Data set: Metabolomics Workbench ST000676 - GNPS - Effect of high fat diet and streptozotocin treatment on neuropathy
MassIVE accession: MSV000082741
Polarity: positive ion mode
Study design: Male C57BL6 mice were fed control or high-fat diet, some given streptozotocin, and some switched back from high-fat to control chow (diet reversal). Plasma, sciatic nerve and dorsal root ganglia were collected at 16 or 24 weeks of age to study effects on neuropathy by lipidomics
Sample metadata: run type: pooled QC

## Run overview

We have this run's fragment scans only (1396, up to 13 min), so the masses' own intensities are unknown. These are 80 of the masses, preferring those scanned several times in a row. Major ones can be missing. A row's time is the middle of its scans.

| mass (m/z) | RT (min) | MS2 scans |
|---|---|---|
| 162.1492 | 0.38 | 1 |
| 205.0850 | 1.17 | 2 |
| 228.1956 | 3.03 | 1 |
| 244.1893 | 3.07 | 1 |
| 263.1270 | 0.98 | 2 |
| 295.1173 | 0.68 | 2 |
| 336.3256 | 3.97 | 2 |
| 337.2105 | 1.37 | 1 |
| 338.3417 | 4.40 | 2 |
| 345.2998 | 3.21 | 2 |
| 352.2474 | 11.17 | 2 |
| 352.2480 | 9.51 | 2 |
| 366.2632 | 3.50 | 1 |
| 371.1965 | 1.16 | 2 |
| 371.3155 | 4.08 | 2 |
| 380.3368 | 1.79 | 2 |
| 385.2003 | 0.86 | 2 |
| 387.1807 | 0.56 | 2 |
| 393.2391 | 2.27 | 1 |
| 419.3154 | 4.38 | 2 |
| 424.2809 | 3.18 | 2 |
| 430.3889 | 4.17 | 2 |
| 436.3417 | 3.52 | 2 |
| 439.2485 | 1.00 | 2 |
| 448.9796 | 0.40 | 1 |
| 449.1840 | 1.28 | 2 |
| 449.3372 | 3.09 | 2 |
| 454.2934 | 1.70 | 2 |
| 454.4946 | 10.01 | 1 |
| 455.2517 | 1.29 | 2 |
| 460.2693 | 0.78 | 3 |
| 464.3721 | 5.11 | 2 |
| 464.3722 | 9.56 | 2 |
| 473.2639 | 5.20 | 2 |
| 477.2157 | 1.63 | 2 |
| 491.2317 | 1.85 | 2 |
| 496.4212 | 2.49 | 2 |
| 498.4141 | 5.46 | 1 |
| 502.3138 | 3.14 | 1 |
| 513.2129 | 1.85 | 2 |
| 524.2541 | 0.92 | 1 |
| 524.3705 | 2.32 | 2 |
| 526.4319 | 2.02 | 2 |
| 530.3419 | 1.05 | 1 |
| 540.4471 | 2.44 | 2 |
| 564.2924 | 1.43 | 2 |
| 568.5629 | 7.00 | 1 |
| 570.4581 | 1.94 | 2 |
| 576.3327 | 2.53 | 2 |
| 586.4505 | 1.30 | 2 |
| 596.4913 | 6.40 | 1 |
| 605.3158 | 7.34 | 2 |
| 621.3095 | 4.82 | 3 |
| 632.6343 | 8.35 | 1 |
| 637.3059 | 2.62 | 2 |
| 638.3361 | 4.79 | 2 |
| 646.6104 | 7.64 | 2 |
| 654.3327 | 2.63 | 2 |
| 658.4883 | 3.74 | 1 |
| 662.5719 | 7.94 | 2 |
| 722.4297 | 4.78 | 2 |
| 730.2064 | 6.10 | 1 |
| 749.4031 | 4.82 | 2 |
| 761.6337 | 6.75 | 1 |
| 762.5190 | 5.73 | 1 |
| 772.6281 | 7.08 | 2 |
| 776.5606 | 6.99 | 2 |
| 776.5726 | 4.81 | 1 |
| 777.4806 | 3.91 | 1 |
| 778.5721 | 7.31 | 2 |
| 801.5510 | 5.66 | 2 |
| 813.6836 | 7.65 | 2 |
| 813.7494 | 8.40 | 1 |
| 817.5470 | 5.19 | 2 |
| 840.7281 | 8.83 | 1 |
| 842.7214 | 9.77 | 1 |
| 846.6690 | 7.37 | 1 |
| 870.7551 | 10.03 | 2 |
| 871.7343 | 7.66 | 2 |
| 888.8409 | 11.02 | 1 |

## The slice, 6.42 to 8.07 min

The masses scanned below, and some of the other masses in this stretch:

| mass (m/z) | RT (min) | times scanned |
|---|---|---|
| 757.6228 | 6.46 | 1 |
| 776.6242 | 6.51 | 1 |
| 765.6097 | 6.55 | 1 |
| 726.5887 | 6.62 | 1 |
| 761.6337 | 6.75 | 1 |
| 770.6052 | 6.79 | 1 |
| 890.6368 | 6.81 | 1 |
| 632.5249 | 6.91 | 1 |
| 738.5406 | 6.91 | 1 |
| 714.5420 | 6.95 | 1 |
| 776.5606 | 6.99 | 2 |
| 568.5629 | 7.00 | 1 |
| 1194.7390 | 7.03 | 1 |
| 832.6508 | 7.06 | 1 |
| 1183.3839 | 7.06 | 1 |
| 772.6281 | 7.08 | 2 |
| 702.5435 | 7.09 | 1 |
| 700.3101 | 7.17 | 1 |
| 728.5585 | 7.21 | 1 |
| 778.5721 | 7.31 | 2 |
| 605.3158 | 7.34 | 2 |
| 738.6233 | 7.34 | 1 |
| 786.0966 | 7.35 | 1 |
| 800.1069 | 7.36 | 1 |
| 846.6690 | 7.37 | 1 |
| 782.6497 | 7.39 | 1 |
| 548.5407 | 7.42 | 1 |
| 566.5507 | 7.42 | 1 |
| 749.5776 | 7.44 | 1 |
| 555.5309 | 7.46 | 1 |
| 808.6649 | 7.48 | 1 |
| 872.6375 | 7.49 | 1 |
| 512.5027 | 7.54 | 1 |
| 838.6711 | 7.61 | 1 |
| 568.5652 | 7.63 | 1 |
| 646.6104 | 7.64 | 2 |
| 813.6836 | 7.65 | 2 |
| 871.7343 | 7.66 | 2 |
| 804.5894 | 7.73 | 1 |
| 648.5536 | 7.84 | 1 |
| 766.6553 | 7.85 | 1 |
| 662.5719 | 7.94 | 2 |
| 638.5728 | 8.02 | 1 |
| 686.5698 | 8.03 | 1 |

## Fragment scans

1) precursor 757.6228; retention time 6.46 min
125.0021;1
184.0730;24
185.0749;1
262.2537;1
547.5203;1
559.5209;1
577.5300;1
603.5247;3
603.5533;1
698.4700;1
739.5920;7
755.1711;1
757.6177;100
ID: Level 3: SM 38:2;O2 | C43H85N2O6P | [M+H]+. Only the total of carbons and double bonds is known.
Peak assignments: m/z 757.6177 precursor; m/z 603.5247 C34H72N2O4P+ (C9H14O2 lost); m/z 184.0730 C5H15NO4P+

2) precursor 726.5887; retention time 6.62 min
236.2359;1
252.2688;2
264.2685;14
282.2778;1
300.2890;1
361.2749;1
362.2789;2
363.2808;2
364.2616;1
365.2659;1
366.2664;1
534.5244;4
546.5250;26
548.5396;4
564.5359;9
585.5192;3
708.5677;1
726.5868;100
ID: Fragments are those of a hexosylceramide. Mass fits HexCer 18:1;O2/18:1, C42H79NO8, as [M+H]+.
Peak assignments: m/z 726.5868 precursor; m/z 564.5359 C36H70NO3+ (C6H10O5 lost); m/z 548.5396 C36H70NO2+ (C6H10O6 lost); m/z 546.5250 C36H68NO2+ (C6H12O6 lost); m/z 534.5244 C35H68NO2+ (C7H12O6 lost); m/z 365.2659 C22H37O4+; m/z 361.2749 C23H37O3+; m/z 300.2890 C18H38NO2+; m/z 282.2778 C18H36NO+; m/z 264.2685 C18H34N+; m/z 252.2688 C17H34N+; m/z 236.2359 C16H30N+

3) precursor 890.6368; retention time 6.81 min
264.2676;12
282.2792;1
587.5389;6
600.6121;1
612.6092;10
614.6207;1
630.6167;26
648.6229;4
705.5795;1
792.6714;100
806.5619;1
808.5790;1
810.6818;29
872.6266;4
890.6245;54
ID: Composition C48H92NO11S+; not identified further. Class: Sphingolipids.
Peak assignments: m/z 810.6818 C48H92NO8+ (SO3 lost); m/z 792.6714 C48H90NO7+ (H2O4S lost); m/z 630.6167 C42H80NO2+; m/z 264.2676 C18H34N+

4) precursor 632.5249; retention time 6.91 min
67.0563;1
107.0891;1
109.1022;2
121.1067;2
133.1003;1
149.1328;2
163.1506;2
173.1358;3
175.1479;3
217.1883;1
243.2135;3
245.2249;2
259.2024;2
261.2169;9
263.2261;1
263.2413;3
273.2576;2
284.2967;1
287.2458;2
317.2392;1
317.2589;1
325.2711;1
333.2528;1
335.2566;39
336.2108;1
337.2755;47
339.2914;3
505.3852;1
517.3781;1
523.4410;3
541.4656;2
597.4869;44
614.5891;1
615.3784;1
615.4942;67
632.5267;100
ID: Composition C39H70NO5+; not identified further.
Peak assignments: m/z 632.5267 precursor; m/z 615.4942 C39H67O5+ (NH3 lost); m/z 597.4869 C39H65O4+ (H2O + NH3 lost); m/z 335.2566 C21H35O3+

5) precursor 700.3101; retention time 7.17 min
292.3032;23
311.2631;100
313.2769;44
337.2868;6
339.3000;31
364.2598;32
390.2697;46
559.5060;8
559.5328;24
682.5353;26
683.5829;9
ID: Formula: undetermined. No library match.

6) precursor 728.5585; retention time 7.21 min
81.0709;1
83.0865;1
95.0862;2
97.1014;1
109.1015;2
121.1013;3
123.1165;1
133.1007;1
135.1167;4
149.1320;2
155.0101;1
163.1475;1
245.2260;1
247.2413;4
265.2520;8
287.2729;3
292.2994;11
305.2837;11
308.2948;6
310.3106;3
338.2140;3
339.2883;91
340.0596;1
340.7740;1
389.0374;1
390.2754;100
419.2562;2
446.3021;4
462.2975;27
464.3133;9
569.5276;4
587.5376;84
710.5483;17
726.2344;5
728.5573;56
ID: Composition C41H79NO7P+; not identified further.
Peak assignments: m/z 728.5573 precursor; m/z 710.5483 C41H77NO6P+ (H2O lost); m/z 587.5376 C39H71O3+ (C2H8NO4P lost); m/z 464.3133 C23H47NO6P+; m/z 462.2975 C23H45NO6P+; m/z 390.2754 C20H41NO4P+; m/z 339.2883 C21H39O3+; m/z 308.2948 C20H38NO+; m/z 305.2837 C21H37O+; m/z 292.2994 C20H38N+; m/z 265.2520 C18H33O+; m/z 247.2413 C18H31+

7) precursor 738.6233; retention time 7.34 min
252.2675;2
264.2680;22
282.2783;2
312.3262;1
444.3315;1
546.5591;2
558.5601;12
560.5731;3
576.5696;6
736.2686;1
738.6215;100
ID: Composition C44H84NO7+; not identified further. Class: Sphingolipids.
Peak assignments: m/z 738.6215 precursor; m/z 576.5696 C38H74NO2+ (C6H10O5 lost); m/z 560.5731 C38H74NO+ (C6H10O6 lost); m/z 558.5601 C38H72NO+ (C6H12O6 lost); m/z 546.5591 C37H72NO+ (C7H12O6 lost); m/z 312.3262 C20H42NO+; m/z 282.2783 C18H36NO+; m/z 264.2680 C18H34N+; m/z 252.2675 C17H34N+

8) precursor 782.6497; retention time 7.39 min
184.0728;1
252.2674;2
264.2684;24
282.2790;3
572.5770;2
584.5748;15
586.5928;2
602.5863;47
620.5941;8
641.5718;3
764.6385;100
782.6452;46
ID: Composition C46H88NO8+; not identified further.
Peak assignments: m/z 782.6452 precursor; m/z 764.6385 C46H86NO7+ (H2O lost); m/z 620.5941 C40H78NO3+ (C6H10O5 lost); m/z 602.5863 C40H76NO2+ (C6H12O6 lost); m/z 584.5748 C40H74NO+ (C6H14O7 lost); m/z 264.2684 C18H34N+

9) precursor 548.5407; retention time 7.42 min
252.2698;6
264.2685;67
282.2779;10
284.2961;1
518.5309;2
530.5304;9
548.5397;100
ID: Composition C36H70NO2+; not identified further.
Peak assignments: m/z 548.5397 precursor; m/z 530.5304 C36H68NO+ (H2O lost); m/z 282.2779 C18H36NO+; m/z 264.2685 C18H34N+; m/z 252.2698 C17H34N+

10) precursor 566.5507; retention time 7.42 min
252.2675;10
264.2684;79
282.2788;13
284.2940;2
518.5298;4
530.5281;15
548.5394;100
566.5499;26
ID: Fragments are those of a ceramide. Mass fits Cer 18:1;O2/18:0, C36H71NO3, as [M+H]+. Double-bond positions are not determined.
Peak assignments: m/z 566.5499 precursor; m/z 548.5394 C36H70NO2+ (H2O lost); m/z 530.5281 C36H68NO+ (2 H2O lost); m/z 518.5298 C35H68NO+ (CH4O2 lost); m/z 282.2788 C18H36NO+; m/z 264.2684 C18H34N+; m/z 252.2675 C17H34N+

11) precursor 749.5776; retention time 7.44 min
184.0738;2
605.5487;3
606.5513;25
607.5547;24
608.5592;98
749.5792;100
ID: Losses from the precursor: C2H8NO4P to 608.5592. Candidate ion formulas, none certain: C40H82N2O8P+, score 0.12. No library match.

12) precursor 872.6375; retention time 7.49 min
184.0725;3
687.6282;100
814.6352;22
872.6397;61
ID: Composition C48H91NO10P+; not identified further.
Peak assignments: m/z 872.6397 precursor; m/z 687.6282 C45H83O4+ (C3H8NO6P lost)

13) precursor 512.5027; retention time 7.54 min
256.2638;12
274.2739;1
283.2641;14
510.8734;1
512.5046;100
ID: Composition C32H66NO3+; not identified further.
Peak assignments: m/z 512.5046 precursor; m/z 283.2641 C18H35O2+; m/z 274.2739 C16H36NO2+; m/z 256.2638 C16H34NO+

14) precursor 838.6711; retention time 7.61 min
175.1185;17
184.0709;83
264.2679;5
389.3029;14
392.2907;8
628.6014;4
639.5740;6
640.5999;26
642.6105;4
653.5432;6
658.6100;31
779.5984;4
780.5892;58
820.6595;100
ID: Losses from the precursor: H2O to 820.6595, C6H12O6 to 658.6100. Formula: undetermined. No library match.

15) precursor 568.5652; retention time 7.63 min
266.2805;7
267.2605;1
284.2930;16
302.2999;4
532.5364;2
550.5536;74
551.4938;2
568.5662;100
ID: Likely formula C36H73NO3 ([M+H]+, ion C36H74NO3+).
Peak assignments: m/z 568.5662 precursor; m/z 550.5536 C36H72NO2+ (H2O lost); m/z 284.2930 C18H38NO+

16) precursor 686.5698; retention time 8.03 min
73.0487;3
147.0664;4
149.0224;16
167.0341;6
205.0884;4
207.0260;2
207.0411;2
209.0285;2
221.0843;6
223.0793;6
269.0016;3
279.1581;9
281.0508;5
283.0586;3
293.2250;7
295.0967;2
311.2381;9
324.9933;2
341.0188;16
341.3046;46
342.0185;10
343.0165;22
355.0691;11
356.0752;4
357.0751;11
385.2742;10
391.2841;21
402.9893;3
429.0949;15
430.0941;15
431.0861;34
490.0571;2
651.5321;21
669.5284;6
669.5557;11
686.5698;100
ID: Formula only (level 4): ion C43H76NO5+; adduct uncertain.
Peak assignments: m/z 686.5698 precursor; m/z 651.5321 C43H71O4+ (H2O + NH3 lost); m/z 391.2841 C24H39O4+; m/z 385.2742 C25H37O3+; m/z 341.3046 C21H41O3+; m/z 311.2381 C22H31O+; m/z 293.2250 C22H29+; m/z 279.1581 C16H23O4+; m/z 221.0843 C15H11NO+•; m/z 167.0341 C8H7O4+; m/z 149.0224 C8H5O3+

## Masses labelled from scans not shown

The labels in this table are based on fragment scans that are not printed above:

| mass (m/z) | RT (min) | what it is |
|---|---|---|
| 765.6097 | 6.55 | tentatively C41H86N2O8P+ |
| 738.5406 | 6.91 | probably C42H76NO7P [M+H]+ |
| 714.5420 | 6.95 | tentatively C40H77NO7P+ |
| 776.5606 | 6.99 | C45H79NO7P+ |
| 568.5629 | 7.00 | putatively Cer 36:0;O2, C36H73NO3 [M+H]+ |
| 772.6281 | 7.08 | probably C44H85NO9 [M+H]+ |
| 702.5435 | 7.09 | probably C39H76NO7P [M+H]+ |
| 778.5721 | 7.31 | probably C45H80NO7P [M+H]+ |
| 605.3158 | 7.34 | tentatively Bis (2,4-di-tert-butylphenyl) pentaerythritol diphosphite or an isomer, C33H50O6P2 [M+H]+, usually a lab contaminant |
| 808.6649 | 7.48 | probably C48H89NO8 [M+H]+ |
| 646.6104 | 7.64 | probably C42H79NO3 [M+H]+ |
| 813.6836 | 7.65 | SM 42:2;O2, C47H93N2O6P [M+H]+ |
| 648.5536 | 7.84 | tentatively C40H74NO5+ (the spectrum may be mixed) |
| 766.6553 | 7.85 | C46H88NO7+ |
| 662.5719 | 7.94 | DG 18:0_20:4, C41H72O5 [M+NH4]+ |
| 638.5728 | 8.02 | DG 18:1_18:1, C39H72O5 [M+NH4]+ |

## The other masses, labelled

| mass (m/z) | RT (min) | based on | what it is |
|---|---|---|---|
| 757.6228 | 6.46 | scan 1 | SM 38:2;O2, C43H85N2O6P [M+H]+ |
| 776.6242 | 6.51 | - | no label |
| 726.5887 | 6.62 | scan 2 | HexCer 18:1;O2/18:1, C42H79NO8 [M+H]+ |
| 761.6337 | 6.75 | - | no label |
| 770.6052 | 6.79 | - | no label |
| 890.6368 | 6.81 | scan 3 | C48H92NO11S+ |
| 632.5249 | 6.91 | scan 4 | C39H70NO5+ |
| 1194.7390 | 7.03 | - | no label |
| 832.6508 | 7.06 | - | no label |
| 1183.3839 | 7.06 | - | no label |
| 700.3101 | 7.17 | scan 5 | no label |
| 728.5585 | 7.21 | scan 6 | C41H79NO7P+ |
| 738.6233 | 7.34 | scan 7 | C44H84NO7+ |
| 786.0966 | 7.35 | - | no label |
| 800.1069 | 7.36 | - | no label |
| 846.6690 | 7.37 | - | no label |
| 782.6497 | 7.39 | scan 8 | C46H88NO8+ |
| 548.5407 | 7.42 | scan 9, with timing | probably [M+H-H2O]+ of the molecule that gives 566.5507 (Cer 18:1;O2/18:0) |
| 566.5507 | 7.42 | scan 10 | Cer 18:1;O2/18:0, C36H71NO3 [M+H]+ |
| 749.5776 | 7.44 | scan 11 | no label |
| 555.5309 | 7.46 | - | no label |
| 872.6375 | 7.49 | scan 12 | C48H91NO10P+ |
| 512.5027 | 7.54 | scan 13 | C32H66NO3+ |
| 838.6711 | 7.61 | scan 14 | no label |
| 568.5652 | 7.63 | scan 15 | probably C36H73NO3 [M+H]+ |
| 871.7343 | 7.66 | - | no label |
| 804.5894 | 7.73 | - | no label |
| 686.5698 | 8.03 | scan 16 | C43H76NO5+ |

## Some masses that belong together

- At 7.42 min, 2 masses probably come from one molecule, Cer 18:1;O2/18:0 (C36H71NO3): 566.5507 [M+H]+ and 548.5407 [M+H-H2O]+.